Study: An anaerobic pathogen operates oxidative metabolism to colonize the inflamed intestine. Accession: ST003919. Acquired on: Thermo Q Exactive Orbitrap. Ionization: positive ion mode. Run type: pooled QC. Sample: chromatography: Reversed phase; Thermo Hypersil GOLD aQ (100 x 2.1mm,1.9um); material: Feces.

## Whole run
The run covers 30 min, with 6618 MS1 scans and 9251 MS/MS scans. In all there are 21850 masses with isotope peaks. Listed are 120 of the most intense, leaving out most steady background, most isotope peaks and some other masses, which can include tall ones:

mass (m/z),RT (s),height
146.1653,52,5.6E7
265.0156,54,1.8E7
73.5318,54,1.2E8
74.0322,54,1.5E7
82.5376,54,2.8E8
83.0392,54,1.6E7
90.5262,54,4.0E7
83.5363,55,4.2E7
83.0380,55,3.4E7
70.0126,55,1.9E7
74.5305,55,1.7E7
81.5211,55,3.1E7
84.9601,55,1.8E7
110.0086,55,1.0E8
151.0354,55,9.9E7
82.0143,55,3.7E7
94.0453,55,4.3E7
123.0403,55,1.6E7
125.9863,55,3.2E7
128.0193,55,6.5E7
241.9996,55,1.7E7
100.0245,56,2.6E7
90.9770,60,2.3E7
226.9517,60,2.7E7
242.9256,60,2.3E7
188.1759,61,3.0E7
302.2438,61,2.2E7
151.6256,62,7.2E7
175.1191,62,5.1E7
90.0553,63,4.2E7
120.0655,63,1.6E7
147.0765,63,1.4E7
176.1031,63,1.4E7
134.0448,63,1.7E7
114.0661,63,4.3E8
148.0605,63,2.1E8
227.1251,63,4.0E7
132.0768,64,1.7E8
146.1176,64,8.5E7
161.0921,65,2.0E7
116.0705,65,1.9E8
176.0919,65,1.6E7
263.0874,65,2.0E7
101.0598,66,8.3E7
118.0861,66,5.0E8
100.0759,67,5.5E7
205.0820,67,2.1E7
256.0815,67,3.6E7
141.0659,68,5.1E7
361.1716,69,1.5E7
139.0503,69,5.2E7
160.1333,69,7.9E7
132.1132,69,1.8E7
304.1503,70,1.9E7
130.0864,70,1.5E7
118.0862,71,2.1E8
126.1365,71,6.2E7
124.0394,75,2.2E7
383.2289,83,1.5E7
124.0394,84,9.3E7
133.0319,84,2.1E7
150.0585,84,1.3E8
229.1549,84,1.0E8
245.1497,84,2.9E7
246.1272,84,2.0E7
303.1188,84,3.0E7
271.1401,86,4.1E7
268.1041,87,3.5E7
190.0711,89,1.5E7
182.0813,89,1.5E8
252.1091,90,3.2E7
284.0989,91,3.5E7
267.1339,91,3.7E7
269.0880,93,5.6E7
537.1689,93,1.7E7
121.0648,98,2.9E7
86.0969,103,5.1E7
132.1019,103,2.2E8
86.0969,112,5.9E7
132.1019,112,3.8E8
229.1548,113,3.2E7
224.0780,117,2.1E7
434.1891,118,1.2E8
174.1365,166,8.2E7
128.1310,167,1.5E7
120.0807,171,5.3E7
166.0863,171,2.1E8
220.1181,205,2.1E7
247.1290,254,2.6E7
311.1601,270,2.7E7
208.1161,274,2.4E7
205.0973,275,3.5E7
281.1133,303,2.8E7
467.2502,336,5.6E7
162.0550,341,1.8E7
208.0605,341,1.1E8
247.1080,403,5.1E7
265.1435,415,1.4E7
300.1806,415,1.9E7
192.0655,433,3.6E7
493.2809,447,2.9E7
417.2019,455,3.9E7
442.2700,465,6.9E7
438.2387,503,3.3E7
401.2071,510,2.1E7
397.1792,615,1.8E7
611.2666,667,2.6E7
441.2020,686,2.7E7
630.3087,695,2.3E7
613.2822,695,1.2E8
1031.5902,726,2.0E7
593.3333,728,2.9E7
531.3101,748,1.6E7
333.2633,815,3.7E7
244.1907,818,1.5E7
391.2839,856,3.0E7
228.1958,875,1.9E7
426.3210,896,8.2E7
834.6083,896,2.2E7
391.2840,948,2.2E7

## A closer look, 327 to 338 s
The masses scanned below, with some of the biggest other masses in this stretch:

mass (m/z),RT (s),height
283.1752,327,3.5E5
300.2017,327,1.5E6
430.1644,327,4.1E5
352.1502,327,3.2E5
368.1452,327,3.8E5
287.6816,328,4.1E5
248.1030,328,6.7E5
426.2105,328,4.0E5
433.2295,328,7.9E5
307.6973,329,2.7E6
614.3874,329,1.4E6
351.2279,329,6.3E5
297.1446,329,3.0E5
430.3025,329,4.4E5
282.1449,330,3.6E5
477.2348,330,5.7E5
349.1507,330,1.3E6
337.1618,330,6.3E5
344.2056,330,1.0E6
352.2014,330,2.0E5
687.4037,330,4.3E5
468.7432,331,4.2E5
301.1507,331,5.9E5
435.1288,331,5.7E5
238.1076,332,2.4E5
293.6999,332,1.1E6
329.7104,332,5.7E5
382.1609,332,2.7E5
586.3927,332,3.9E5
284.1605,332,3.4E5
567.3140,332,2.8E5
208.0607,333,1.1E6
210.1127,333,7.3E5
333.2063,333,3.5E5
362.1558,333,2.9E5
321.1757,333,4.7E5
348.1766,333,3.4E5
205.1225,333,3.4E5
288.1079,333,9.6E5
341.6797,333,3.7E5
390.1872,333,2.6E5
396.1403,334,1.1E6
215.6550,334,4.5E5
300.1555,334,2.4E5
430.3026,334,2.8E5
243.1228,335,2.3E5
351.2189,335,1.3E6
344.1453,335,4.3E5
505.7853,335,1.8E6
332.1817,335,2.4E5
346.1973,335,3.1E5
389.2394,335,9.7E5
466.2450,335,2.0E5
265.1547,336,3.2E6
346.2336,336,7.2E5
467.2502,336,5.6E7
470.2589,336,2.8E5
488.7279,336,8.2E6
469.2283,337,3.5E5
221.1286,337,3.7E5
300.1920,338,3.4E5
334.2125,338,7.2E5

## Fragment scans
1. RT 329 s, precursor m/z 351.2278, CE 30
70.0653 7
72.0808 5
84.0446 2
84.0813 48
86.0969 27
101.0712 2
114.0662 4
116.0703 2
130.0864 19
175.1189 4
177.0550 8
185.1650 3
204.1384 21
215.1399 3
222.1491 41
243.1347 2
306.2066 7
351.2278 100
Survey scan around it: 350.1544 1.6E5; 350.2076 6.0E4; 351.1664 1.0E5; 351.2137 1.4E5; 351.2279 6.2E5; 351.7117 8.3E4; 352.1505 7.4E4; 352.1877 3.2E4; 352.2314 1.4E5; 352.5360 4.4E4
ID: Ion C19H31N2O4+, likely [M+H]+ of C19H30N2O4; structure open.
Peaks: 70.0653 C4H8N+; 72.0808 C4H10N+; 84.0446 C4H6NO+; 84.0813 C5H10N+; 86.0969 C5H12N+; 101.0712 C4H9N2O+; 116.0703 C5H10NO2+; 130.0864 C6H12NO2+; 177.0550 C10H9O3+; 185.1650 C10H21N2O+; 204.1384 C13H18NO+; 215.1399 C10H19N2O3+; 222.1491 C13H20NO2+; 243.1347 C11H19N2O4+; 306.2066 C18H28NO3+ (CH3NO lost); 351.2278 precursor

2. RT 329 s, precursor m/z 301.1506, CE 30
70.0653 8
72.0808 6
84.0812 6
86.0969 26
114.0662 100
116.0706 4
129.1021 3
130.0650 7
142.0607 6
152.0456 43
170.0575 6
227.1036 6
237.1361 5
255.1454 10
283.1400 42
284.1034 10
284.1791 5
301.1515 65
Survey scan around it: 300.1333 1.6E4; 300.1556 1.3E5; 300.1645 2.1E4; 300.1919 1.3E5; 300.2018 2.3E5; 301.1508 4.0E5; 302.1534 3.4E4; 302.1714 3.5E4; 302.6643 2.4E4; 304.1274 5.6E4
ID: Ion C12H21N4O5+, likely [M+H]+ of C12H20N4O5; structure open. Class: Carboxylic acids and derivatives.
Peaks: 70.0653 C4H8N+; 72.0808 C4H10N+; 84.0812 C5H10N+; 86.0969 C5H12N+; 114.0662 C4H8N3O+; 130.0650 C9H8N+; 142.0607 C5H8N3O2+; 152.0456 C6H6N3O2+; 227.1036 C10H15N2O4+ (C2H6N2O lost); 255.1454 C11H19N4O3+ (CH2O2 lost); 283.1400 C12H19N4O4+ (H2O lost); 301.1515 precursor

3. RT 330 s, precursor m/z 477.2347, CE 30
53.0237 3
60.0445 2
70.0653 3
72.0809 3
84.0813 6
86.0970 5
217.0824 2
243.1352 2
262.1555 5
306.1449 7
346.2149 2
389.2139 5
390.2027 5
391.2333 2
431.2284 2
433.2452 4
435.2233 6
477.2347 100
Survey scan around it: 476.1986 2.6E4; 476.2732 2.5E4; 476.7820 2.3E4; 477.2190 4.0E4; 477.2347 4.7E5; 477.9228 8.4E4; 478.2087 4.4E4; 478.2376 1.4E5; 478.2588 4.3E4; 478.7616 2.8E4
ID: Mass differences fit C2H2O to 435.2233, CO2 to 433.2452, CH2O2 to 431.2284. Candidate ion formulas, none certain: C23H33N4O7+ 0.57. If right, neutral C23H32N4O7, [M+H]+. If C23H33N4O7+: assigned product ions: 435.2233 C21H31N4O6+, 433.2452 C22H33N4O5+, 431.2284 C22H31N4O5+, 391.2333 C20H31N4O4+, 390.2027 C20H28N3O5+, 306.1449 C15H20N3O4+, 262.1555 C14H20N3O2+, 217.0824 C8H13N2O5+, 86.0970 C5H12N+, 84.0813 C5H10N+, 72.0809 C4H10N+, 70.0653 C4H8N+, 60.0445 C2H6NO+.

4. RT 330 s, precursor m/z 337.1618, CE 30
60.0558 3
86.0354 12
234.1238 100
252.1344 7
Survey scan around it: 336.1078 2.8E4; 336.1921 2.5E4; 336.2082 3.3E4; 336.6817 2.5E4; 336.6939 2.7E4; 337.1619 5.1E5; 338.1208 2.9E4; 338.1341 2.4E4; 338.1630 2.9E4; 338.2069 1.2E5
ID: Ion formula probably C14H21N6O4+. This ion alone may not settle the call.
Peaks: 234.1238 C12H16N3O2+; 252.1344 C12H18N3O3+ (C2H3N3O lost)

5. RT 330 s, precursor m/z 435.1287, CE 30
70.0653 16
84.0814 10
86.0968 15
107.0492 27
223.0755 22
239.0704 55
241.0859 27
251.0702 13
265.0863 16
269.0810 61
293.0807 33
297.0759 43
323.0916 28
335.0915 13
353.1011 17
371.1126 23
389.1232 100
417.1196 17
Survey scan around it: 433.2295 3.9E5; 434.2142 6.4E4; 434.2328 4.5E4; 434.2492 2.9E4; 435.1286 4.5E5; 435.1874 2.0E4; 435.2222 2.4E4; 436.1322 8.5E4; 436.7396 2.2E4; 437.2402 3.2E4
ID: Mass differences fit H2O to 417.1196, CH2O2 to 389.1232, CH2O2 + H2O to 371.1126. Small ions: 107.0492 C7H7O+, 86.0968 C5H12N+, 70.0653 C4H8N+.

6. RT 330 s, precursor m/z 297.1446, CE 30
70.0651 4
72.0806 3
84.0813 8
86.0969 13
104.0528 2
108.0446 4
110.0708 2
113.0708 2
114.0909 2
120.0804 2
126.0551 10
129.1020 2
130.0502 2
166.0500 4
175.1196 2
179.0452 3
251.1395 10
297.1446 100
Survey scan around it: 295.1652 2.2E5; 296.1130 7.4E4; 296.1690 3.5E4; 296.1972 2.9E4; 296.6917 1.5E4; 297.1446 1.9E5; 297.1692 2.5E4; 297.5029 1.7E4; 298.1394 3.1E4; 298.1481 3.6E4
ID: Ion C14H21N2O5+, likely [M+H]+ of C14H20N2O5; structure open. Class: Carboxylic acids and derivatives.
Peaks: 70.0651 C4H8N+; 72.0806 C4H10N+; 84.0813 C5H10N+; 86.0969 C5H12N+; 108.0446 C6H6NO+; 113.0708 C5H9N2O+; 114.0909 C6H12NO+; 120.0804 C8H10N+; 126.0551 C6H8NO2+; 129.1020 C6H13N2O+; 130.0502 C5H8NO3+; 166.0500 C8H8NO3+; 179.0452 C8H7N2O3+; 251.1395 C13H19N2O3+ (CH2O2 lost); 297.1446 precursor

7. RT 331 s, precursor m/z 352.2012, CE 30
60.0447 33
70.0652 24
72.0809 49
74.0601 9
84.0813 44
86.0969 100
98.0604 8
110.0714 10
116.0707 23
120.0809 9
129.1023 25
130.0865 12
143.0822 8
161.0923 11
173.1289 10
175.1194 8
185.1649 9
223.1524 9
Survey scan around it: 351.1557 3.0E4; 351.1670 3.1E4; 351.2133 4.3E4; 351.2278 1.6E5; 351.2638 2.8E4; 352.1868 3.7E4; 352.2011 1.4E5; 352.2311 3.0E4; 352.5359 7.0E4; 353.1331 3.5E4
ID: Small ions: 173.1289 C8H17N2O2+, 161.0923 C6H13N2O3+, 130.0865 C6H12NO2+, 129.1023 C6H13N2O+, 120.0809 C8H10N+, 116.0707 C5H10NO2+, 110.0714 C5H8N3+, 98.0604 C5H8NO+, 86.0969 C5H12N+, 84.0813 C5H10N+, 74.0601 C3H8NO+, 72.0809 C4H10N+, 70.0652 C4H8N+, 60.0447 C2H6NO+. The spectrum may be mixed.

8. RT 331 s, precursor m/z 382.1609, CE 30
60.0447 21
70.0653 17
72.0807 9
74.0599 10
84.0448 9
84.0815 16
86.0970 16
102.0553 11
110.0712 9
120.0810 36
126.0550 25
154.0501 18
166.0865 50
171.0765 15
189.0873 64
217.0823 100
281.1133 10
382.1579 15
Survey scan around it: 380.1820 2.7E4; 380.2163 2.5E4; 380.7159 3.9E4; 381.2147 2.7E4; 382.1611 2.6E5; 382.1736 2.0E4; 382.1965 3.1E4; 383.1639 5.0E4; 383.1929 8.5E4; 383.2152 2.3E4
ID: Ion C17H24N3O7+, likely [M+H]+ of C17H23N3O7; structure open.
Peaks: 60.0447 C2H6NO+; 70.0653 C4H8N+; 72.0807 C4H10N+; 74.0599 C3H8NO+; 84.0448 C4H6NO+; 84.0815 C5H10N+; 86.0970 C5H12N+; 102.0553 C4H8NO2+; 110.0712 C5H8N3+; 120.0810 C8H10N+; 126.0550 C6H8NO2+; 154.0501 C7H8NO3+; 166.0865 C9H12NO2+; 171.0765 C7H11N2O3+; 189.0873 C7H13N2O4+; 217.0823 C8H13N2O5+; 281.1133 C13H17N2O5+; 382.1579 precursor
Possible structures for C17H23N3O7 [M+H]+ (probability): Thr-Asp-Phe, CC(O)C(N)C(=O)NC(CC(=O)O)C(=O)NC(Cc1ccccc1)C(=O)O (11%); Asp-Thr-Phe, CC(O)C(NC(=O)C(N)CC(=O)O)C(=O)NC(Cc1ccccc1)C(=O)O (7%); Glu-Ser-Phe, NC(CCC(=O)O)C(=O)NC(CO)C(=O)NC(Cc1ccccc1)C(=O)O (3%); something else (79%)

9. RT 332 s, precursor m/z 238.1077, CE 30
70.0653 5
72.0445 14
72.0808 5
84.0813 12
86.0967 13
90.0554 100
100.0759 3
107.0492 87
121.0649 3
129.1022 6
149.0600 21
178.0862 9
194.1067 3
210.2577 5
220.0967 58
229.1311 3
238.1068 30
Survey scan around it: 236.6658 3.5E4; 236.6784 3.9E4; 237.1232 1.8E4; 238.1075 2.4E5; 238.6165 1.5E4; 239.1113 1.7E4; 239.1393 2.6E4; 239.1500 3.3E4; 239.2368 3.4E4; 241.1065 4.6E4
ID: Tentatively 3-[3-(4-hydroxyphenyl)propanoylamino]propanoic acid, O=C(O)CCNC(=O)CCc1ccc(O)cc1 (C12H15NO4, [M+H]+).
Peaks: 70.0653 C4H8N+; 72.0445 C3H6NO+; 72.0808 C4H10N+; 84.0813 C5H10N+; 86.0967 C5H12N+; 90.0554 C3H8NO2+; 107.0492 C7H7O+; 149.0600 C9H9O2+ (C3H7NO2 lost); 178.0862 C10H12NO2+ (C2H4O2 lost); 220.0967 C12H14NO3+ (H2O lost); 238.1068 precursor
Possible structures for C12H15NO4 [M+H]+ (probability): 3-[3-(4-hydroxyphenyl)propanoylamino]propanoic acid, O=C(O)CCNC(=O)CCc1ccc(O)cc1 (52%); 2-[3-(4-hydroxyphenyl)propanoylamino]propanoic acid, CC(NC(=O)CCc1ccc(O)cc1)C(=O)O (4%); something else (44%)

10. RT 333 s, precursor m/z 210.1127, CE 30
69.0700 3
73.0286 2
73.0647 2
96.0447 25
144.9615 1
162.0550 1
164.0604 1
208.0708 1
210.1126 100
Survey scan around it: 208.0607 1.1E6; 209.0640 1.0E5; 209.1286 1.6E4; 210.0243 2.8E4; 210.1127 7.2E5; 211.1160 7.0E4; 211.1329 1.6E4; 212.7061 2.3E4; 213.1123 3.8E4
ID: Ion formula probably C11H16NO3+.
Peaks: 69.0700 C5H9+; 73.0286 C3H5O2+; 73.0647 C4H9O+; 96.0447 C5H6NO+; 210.1126 precursor
Possible structures for C11H15NO3 [M+H]+ (probability): 6-(4-oxo-1-pyridinyl)hexanoic acid, O=C(O)CCCCCn1ccc(=O)cc1 (11%); 6-pyridin-3-yloxyhexanoic acid, O=C(O)CCCCCOc1cccnc1 (5%); something else (84%)

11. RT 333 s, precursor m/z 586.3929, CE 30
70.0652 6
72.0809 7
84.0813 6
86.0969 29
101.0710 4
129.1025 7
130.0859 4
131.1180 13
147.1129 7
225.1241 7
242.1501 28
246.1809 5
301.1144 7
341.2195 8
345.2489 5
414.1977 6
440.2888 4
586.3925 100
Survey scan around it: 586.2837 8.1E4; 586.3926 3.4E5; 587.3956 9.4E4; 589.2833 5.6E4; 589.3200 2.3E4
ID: Small ions: 147.1129 C6H15N2O2+, 131.1180 C6H15N2O+, 130.0859 C6H12NO2+, 129.1025 C6H13N2O+, 101.0710 C4H9N2O+, 86.0969 C5H12N+, 84.0813 C5H10N+, 72.0809 C4H10N+, 70.0652 C4H8N+.

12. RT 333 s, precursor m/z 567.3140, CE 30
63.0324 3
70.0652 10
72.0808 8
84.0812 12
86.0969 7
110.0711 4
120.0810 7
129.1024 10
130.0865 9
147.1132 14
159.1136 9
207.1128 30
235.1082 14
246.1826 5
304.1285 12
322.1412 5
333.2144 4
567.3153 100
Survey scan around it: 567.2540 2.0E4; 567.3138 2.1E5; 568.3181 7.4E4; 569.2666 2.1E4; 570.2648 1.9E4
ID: Small ions: 147.1132 C6H15N2O2+, 130.0865 C6H12NO2+, 129.1024 C6H13N2O+, 120.0810 C8H10N+, 110.0711 C5H8N3+, 86.0969 C5H12N+, 84.0812 C5H10N+, 72.0808 C4H10N+, 70.0652 C4H8N+. Candidate ion formulas, none certain: C26H43N6O8+ 0.11.

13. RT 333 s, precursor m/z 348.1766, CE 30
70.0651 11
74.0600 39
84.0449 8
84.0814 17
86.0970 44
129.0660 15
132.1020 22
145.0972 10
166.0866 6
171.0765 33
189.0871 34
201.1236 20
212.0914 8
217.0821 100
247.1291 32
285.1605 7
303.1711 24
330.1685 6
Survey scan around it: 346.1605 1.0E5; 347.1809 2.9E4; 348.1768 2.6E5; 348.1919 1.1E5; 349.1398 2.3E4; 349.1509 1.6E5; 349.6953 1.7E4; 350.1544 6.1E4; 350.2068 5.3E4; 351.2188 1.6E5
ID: [M+H]+ of C14H25N3O7; a weak lead is Thr-Asp-Ile, CCC(C)C(NC(=O)C(CC(=O)O)NC(=O)C(N)C(C)O)C(=O)O or something close to it. Class: Polypeptides.
Peaks: 70.0651 C4H8N+; 74.0600 C3H8NO+; 84.0449 C4H6NO+; 84.0814 C5H10N+; 86.0970 C5H12N+; 129.0660 C5H9N2O2+; 132.1020 C6H14NO2+; 145.0972 C6H13N2O2+; 166.0866 C9H12NO2+; 171.0765 C7H11N2O3+; 189.0871 C7H13N2O4+; 201.1236 C9H17N2O3+; 212.0914 C10H14NO4+; 217.0821 C8H13N2O5+; 247.1291 C10H19N2O5+
Possible structures for C14H25N3O7 [M+H]+ (probability): Thr-Asp-Ile, CCC(C)C(NC(=O)C(CC(=O)O)NC(=O)C(N)C(C)O)C(=O)O (15%); Thr-Asp-Leu, CC(C)CC(NC(=O)C(CC(=O)O)NC(=O)C(N)C(C)O)C(=O)O (10%); something else (75%)

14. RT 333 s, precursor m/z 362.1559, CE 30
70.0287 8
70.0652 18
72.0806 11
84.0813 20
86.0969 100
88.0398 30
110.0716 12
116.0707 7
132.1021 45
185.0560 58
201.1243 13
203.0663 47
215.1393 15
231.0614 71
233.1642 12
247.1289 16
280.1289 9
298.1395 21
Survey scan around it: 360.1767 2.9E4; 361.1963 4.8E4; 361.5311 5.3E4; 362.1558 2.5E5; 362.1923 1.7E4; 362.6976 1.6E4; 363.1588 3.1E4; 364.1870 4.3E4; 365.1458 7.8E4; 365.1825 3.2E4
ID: Ion C14H24N3O8+, likely [M+H]+ of C14H23N3O8; structure open. Class: Polypeptides.
Peaks: 70.0287 C3H4NO+; 70.0652 C4H8N+; 72.0806 C4H10N+; 84.0813 C5H10N+; 86.0969 C5H12N+; 88.0398 C3H6NO2+; 110.0716 C5H8N3+; 116.0707 C5H10NO2+; 132.1021 C6H14NO2+; 185.0560 C7H9N2O4+; 201.1243 C9H17N2O3+; 203.0663 C7H11N2O5+; 215.1393 C10H19N2O3+; 231.0614 C8H11N2O6+; 247.1289 C10H19N2O5+; 280.1289 C13H18N3O4+; 298.1395 C13H20N3O5+ (CH2O2 + H2O lost)
Possible structures for C14H23N3O8 [M+H]+ (probability): Asp-Asp-Leu, CC(C)CC(NC(=O)C(CC(=O)O)NC(=O)C(N)CC(=O)O)C(=O)O (8%); Asp-Asp-Ile, CCC(C)C(NC(=O)C(CC(=O)O)NC(=O)C(N)CC(=O)O)C(=O)O (8%); something else (84%)

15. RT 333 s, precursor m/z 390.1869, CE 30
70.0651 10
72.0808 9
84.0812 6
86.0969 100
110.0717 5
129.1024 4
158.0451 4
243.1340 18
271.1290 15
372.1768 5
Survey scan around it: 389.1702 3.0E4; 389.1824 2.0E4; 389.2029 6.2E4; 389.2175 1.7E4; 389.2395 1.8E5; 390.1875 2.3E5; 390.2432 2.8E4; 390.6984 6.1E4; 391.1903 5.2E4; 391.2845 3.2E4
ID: Ion formula probably C16H28N3O8+.
Peaks: 70.0651 C4H8N+; 72.0808 C4H10N+; 84.0812 C5H10N+; 86.0969 C5H12N+; 110.0717 C5H8N3+; 158.0451 C6H8NO4+; 243.1340 C11H19N2O4+; 271.1290 C12H19N2O5+; 372.1768 C16H26N3O7+ (H2O lost)
Possible structures for C16H27N3O8 [M+H]+ (probability): Leu-Glu-Glu, CC(C)CC(N)C(=O)NC(CCC(=O)O)C(=O)NC(CCC(=O)O)C(=O)O (20%); Ile-Glu-Glu, CCC(C)C(N)C(=O)NC(CCC(=O)O)C(=O)NC(CCC(=O)O)C(=O)O (13%); CC(C)CC(NC(=O)CCC(N)C(=O)O)C(=O)NC(CCC(=O)O)C(=O)O (12%); something else (55%)

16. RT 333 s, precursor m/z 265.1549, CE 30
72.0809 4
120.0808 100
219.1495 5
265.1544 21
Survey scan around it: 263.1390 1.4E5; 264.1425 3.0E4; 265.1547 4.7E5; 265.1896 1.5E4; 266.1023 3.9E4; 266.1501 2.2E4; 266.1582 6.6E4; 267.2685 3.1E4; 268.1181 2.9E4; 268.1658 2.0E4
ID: Neutral formula C14H20N2O3 ([M+H]+); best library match Phenylalanylvaline, SMILES CC(C)C(NC(=O)C(N)Cc1ccccc1)C(=O)O.
Peaks: 72.0809 C4H10N+ valine immonium; 120.0808 C8H10N+ phenylalanine immonium; 219.1495 C13H19N2O+ (CH2O2 lost); 265.1544 precursor

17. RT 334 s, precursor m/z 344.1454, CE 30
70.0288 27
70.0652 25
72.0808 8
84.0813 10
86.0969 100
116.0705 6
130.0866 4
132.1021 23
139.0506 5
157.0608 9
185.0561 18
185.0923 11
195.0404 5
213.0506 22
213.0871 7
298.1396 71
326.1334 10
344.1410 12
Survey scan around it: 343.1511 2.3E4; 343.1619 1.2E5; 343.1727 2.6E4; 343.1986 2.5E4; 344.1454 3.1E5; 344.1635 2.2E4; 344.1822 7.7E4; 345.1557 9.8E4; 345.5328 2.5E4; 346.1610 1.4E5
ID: The ion is C14H22N3O7+. This ion alone may not settle the call.
Peaks: 70.0288 C3H4NO+; 70.0652 C4H8N+; 72.0808 C4H10N+; 84.0813 C5H10N+; 86.0969 C5H12N+; 116.0705 C5H10NO2+; 130.0866 C6H12NO2+; 132.1021 C6H14NO2+; 139.0506 C6H7N2O2+; 157.0608 C6H9N2O3+; 185.0561 C7H9N2O4+; 185.0923 C8H13N2O3+; 195.0404 C8H7N2O4+; 213.0506 C8H9N2O5+; 213.0871 C9H13N2O4+; 298.1396 C13H20N3O5+ (CH2O2 lost)

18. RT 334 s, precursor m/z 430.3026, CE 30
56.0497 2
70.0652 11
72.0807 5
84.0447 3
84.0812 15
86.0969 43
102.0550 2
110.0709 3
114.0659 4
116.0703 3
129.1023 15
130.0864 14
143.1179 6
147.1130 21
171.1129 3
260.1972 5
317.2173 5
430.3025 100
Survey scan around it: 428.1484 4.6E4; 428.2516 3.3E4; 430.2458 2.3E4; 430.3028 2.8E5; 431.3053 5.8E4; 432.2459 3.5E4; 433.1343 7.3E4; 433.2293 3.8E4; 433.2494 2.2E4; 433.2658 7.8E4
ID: Ion C20H40N5O5+, likely [M+H]+ of C20H39N5O5; structure open. Class: Polypeptides.
Peaks: 56.0497 C3H6N+; 70.0652 C4H8N+; 72.0807 C4H10N+; 84.0447 C4H6NO+; 84.0812 C5H10N+; 86.0969 C5H12N+; 102.0550 C4H8NO2+; 110.0709 C5H8N3+; 114.0659 C4H8N3O+; 116.0703 C5H10NO2+; 129.1023 C6H13N2O+; 130.0864 C6H12NO2+; 143.1179 C7H15N2O+; 147.1130 C6H15N2O2+; 171.1129 C8H15N2O2+; 260.1972 C12H26N3O3+; 430.3025 precursor

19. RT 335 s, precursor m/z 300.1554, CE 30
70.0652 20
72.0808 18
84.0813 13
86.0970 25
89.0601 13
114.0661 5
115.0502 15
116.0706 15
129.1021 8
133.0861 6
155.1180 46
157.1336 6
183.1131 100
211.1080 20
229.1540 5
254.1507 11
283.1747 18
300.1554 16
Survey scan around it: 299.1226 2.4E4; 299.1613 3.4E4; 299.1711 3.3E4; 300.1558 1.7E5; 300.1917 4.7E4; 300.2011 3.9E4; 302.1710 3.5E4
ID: The ion is C13H22N3O5+.
Peaks: 70.0652 C4H8N+; 72.0808 C4H10N+; 84.0813 C5H10N+; 86.0970 C5H12N+; 89.0601 C4H9O2+; 114.0661 C4H8N3O+; 115.0502 C4H7N2O2+; 116.0706 C5H10NO2+; 129.1021 C6H13N2O+; 133.0861 C6H13O3+; 155.1180 C8H15N2O+; 157.1336 C8H17N2O+; 183.1131 C9H15N2O2+; 211.1080 C10H15N2O3+ (C3H7NO2 lost); 229.1540 C11H21N2O3+ (C2HNO2 lost); 254.1507 C12H20N3O3+ (CH2O2 lost); 300.1554 precursor

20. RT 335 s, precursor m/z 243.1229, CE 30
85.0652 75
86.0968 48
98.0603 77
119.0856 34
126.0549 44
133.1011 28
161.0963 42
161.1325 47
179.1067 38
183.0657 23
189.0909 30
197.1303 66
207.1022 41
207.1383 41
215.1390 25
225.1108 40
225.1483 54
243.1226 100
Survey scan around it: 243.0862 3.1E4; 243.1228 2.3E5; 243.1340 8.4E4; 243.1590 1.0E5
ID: Mass differences fit 2 H2O to 207.1022, 3 H2O to 189.0909, CH2O2 + H2O to 179.1067. Small ions: 133.1011 C10H13+, 119.0856 C9H11+, 98.0603 C5H8NO+, 86.0968 C5H12N+, 85.0652 C5H9O+.

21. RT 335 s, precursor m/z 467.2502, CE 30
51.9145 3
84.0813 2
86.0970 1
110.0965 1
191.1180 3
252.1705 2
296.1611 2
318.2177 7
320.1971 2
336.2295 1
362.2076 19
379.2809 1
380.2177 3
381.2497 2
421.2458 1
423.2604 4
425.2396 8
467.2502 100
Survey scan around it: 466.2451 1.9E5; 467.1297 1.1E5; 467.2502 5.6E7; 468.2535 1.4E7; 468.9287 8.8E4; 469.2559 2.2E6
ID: Ion formula probably C22H35N4O7+.
Peaks: 84.0813 C5H10N+; 86.0970 C5H12N+; 110.0965 C7H12N+; 191.1180 C11H15N2O+; 252.1705 C13H22N3O2+; 296.1611 C14H22N3O4+; 318.2177 C18H28N3O2+; 320.1971 C17H26N3O3+; 362.2076 C19H28N3O4+; 380.2177 C19H30N3O5+ (C3H5NO2 lost); 381.2497 C19H33N4O4+ (C3H2O3 lost); 421.2458 C21H33N4O5+ (CH2O2 lost); 423.2604 C21H35N4O5+ (CO2 lost); 425.2396 C20H33N4O6+ (C2H2O lost); 467.2502 precursor
Possible structures for C22H34N4O7 [M+H]+ (probability): CC(=O)NC(CCCCN=c1ccn(CCCCC(NC(C)=O)C(=O)O)c(C)c1O)C(=O)O (23%); something else (77%)

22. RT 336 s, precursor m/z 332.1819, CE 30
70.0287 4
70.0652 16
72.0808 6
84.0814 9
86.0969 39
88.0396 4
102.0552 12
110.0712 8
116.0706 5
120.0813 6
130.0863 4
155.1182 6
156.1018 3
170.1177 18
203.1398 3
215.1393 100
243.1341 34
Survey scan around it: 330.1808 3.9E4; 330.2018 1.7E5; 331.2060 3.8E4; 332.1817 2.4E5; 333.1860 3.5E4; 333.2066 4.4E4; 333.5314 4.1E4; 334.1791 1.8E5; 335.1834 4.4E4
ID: Ion C14H26N3O6+, likely [M+H]+ of C14H25N3O6; structure open.
Peaks: 70.0287 C3H4NO+; 70.0652 C4H8N+; 72.0808 C4H10N+; 84.0814 C5H10N+; 86.0969 C5H12N+; 102.0552 C4H8NO2+; 110.0712 C5H8N3+; 116.0706 C5H10NO2+; 120.0813 C8H10N+; 130.0863 C6H12NO2+; 155.1182 C8H15N2O+; 170.1177 C9H16NO2+; 215.1393 C10H19N2O3+; 243.1341 C11H19N2O4+ (C3H7NO2 lost)

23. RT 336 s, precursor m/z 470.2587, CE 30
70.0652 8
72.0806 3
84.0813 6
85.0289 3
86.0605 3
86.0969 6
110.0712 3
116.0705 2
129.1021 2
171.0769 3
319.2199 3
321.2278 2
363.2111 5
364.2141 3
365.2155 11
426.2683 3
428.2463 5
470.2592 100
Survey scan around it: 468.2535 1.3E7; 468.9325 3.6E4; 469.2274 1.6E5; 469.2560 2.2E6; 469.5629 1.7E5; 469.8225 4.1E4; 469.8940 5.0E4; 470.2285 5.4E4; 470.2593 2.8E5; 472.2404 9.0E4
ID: Mass differences fit CO2 to 426.2683. Small ions: 171.0769 C7H11N2O3+, 129.1021 C6H13N2O+, 116.0705 C5H10NO2+, 110.0712 C5H8N3+, 86.0969 C5H12N+, 86.0605 C4H8NO+, 85.0289 C4H5O2+, 84.0813 C5H10N+, 72.0806 C4H10N+, 70.0652 C4H8N+.

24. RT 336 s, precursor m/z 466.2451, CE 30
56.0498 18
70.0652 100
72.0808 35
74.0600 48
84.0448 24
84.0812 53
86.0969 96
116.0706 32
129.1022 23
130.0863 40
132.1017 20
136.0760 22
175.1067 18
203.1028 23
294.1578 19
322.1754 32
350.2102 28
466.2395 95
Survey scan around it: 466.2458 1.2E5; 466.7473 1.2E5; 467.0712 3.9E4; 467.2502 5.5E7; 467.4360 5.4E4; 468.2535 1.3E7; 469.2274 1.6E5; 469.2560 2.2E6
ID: Small ions: 136.0760 C8H10NO+, 132.1017 C6H14NO2+, 130.0863 C6H12NO2+, 129.1022 C6H13N2O+, 116.0706 C5H10NO2+, 86.0969 C5H12N+, 84.0812 C5H10N+, 84.0448 C4H6NO+, 74.0600 C3H8NO+, 72.0808 C4H10N+, 70.0652 C4H8N+, 56.0498 C3H6N+.

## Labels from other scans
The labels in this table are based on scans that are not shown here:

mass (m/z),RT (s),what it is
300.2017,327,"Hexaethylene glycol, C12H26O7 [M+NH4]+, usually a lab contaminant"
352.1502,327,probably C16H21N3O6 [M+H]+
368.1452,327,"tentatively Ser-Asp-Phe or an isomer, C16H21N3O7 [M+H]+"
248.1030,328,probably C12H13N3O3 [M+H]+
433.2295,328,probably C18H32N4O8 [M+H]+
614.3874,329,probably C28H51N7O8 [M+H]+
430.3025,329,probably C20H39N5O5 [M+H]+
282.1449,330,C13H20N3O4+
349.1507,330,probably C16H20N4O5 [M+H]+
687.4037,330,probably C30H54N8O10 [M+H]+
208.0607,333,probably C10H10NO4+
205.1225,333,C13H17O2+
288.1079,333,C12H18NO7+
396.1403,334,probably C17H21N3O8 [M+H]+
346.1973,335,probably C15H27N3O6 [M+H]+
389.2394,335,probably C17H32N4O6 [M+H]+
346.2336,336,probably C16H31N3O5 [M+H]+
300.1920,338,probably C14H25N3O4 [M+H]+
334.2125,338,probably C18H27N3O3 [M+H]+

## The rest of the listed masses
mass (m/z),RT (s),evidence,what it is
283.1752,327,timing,"probably [M+H]+ of the molecule that gives 300.2017 (Hexaethylene glycol), usually a lab contaminant"
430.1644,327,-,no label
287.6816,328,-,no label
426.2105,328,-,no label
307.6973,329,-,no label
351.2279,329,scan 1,probably C19H30N2O4 [M+H]+
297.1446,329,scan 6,probably C14H20N2O5 [M+H]+
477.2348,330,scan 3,no label
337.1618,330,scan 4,tentatively C14H21N6O4+
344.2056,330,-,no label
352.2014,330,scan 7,no label
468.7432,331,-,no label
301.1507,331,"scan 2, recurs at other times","probably C12H20N4O5 [M+H]+ (perhaps background, or a peak's tail)"
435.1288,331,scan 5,no label
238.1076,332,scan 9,"tentatively 3-[3-(4-hydroxyphenyl)propanoylamino]propanoic acid, C12H15NO4 [M+H]+"
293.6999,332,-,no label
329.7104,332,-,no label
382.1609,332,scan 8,probably C17H23N3O7 [M+H]+
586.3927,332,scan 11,no label
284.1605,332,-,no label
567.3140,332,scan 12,no label
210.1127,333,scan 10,tentatively C11H16NO3+
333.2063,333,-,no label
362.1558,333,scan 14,probably C14H23N3O8 [M+H]+
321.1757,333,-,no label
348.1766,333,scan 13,"tentatively Thr-Asp-Ile or an isomer, C14H25N3O7 [M+H]+"
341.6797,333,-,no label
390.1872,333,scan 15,tentatively C16H28N3O8+
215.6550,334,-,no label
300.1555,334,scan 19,C13H22N3O5+
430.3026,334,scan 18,probably C20H39N5O5 [M+H]+
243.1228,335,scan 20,no label
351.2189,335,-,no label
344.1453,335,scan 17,probably C14H22N3O7+
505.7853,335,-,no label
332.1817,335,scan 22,probably C14H25N3O6 [M+H]+
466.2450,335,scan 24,no label
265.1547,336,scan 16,"putatively Phenylalanylvaline, C14H20N2O3 [M+H]+"
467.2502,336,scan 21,tentatively C22H35N4O7+
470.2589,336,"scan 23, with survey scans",probably an isotope peak of 467.2502
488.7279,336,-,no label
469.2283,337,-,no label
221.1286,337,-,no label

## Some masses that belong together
- At 327 s, 2 masses probably come from one molecule, Hexaethylene glycol (C12H26O7), usually a lab contaminant: 300.2017 [M+NH4]+ and 283.1752 [M+H]+.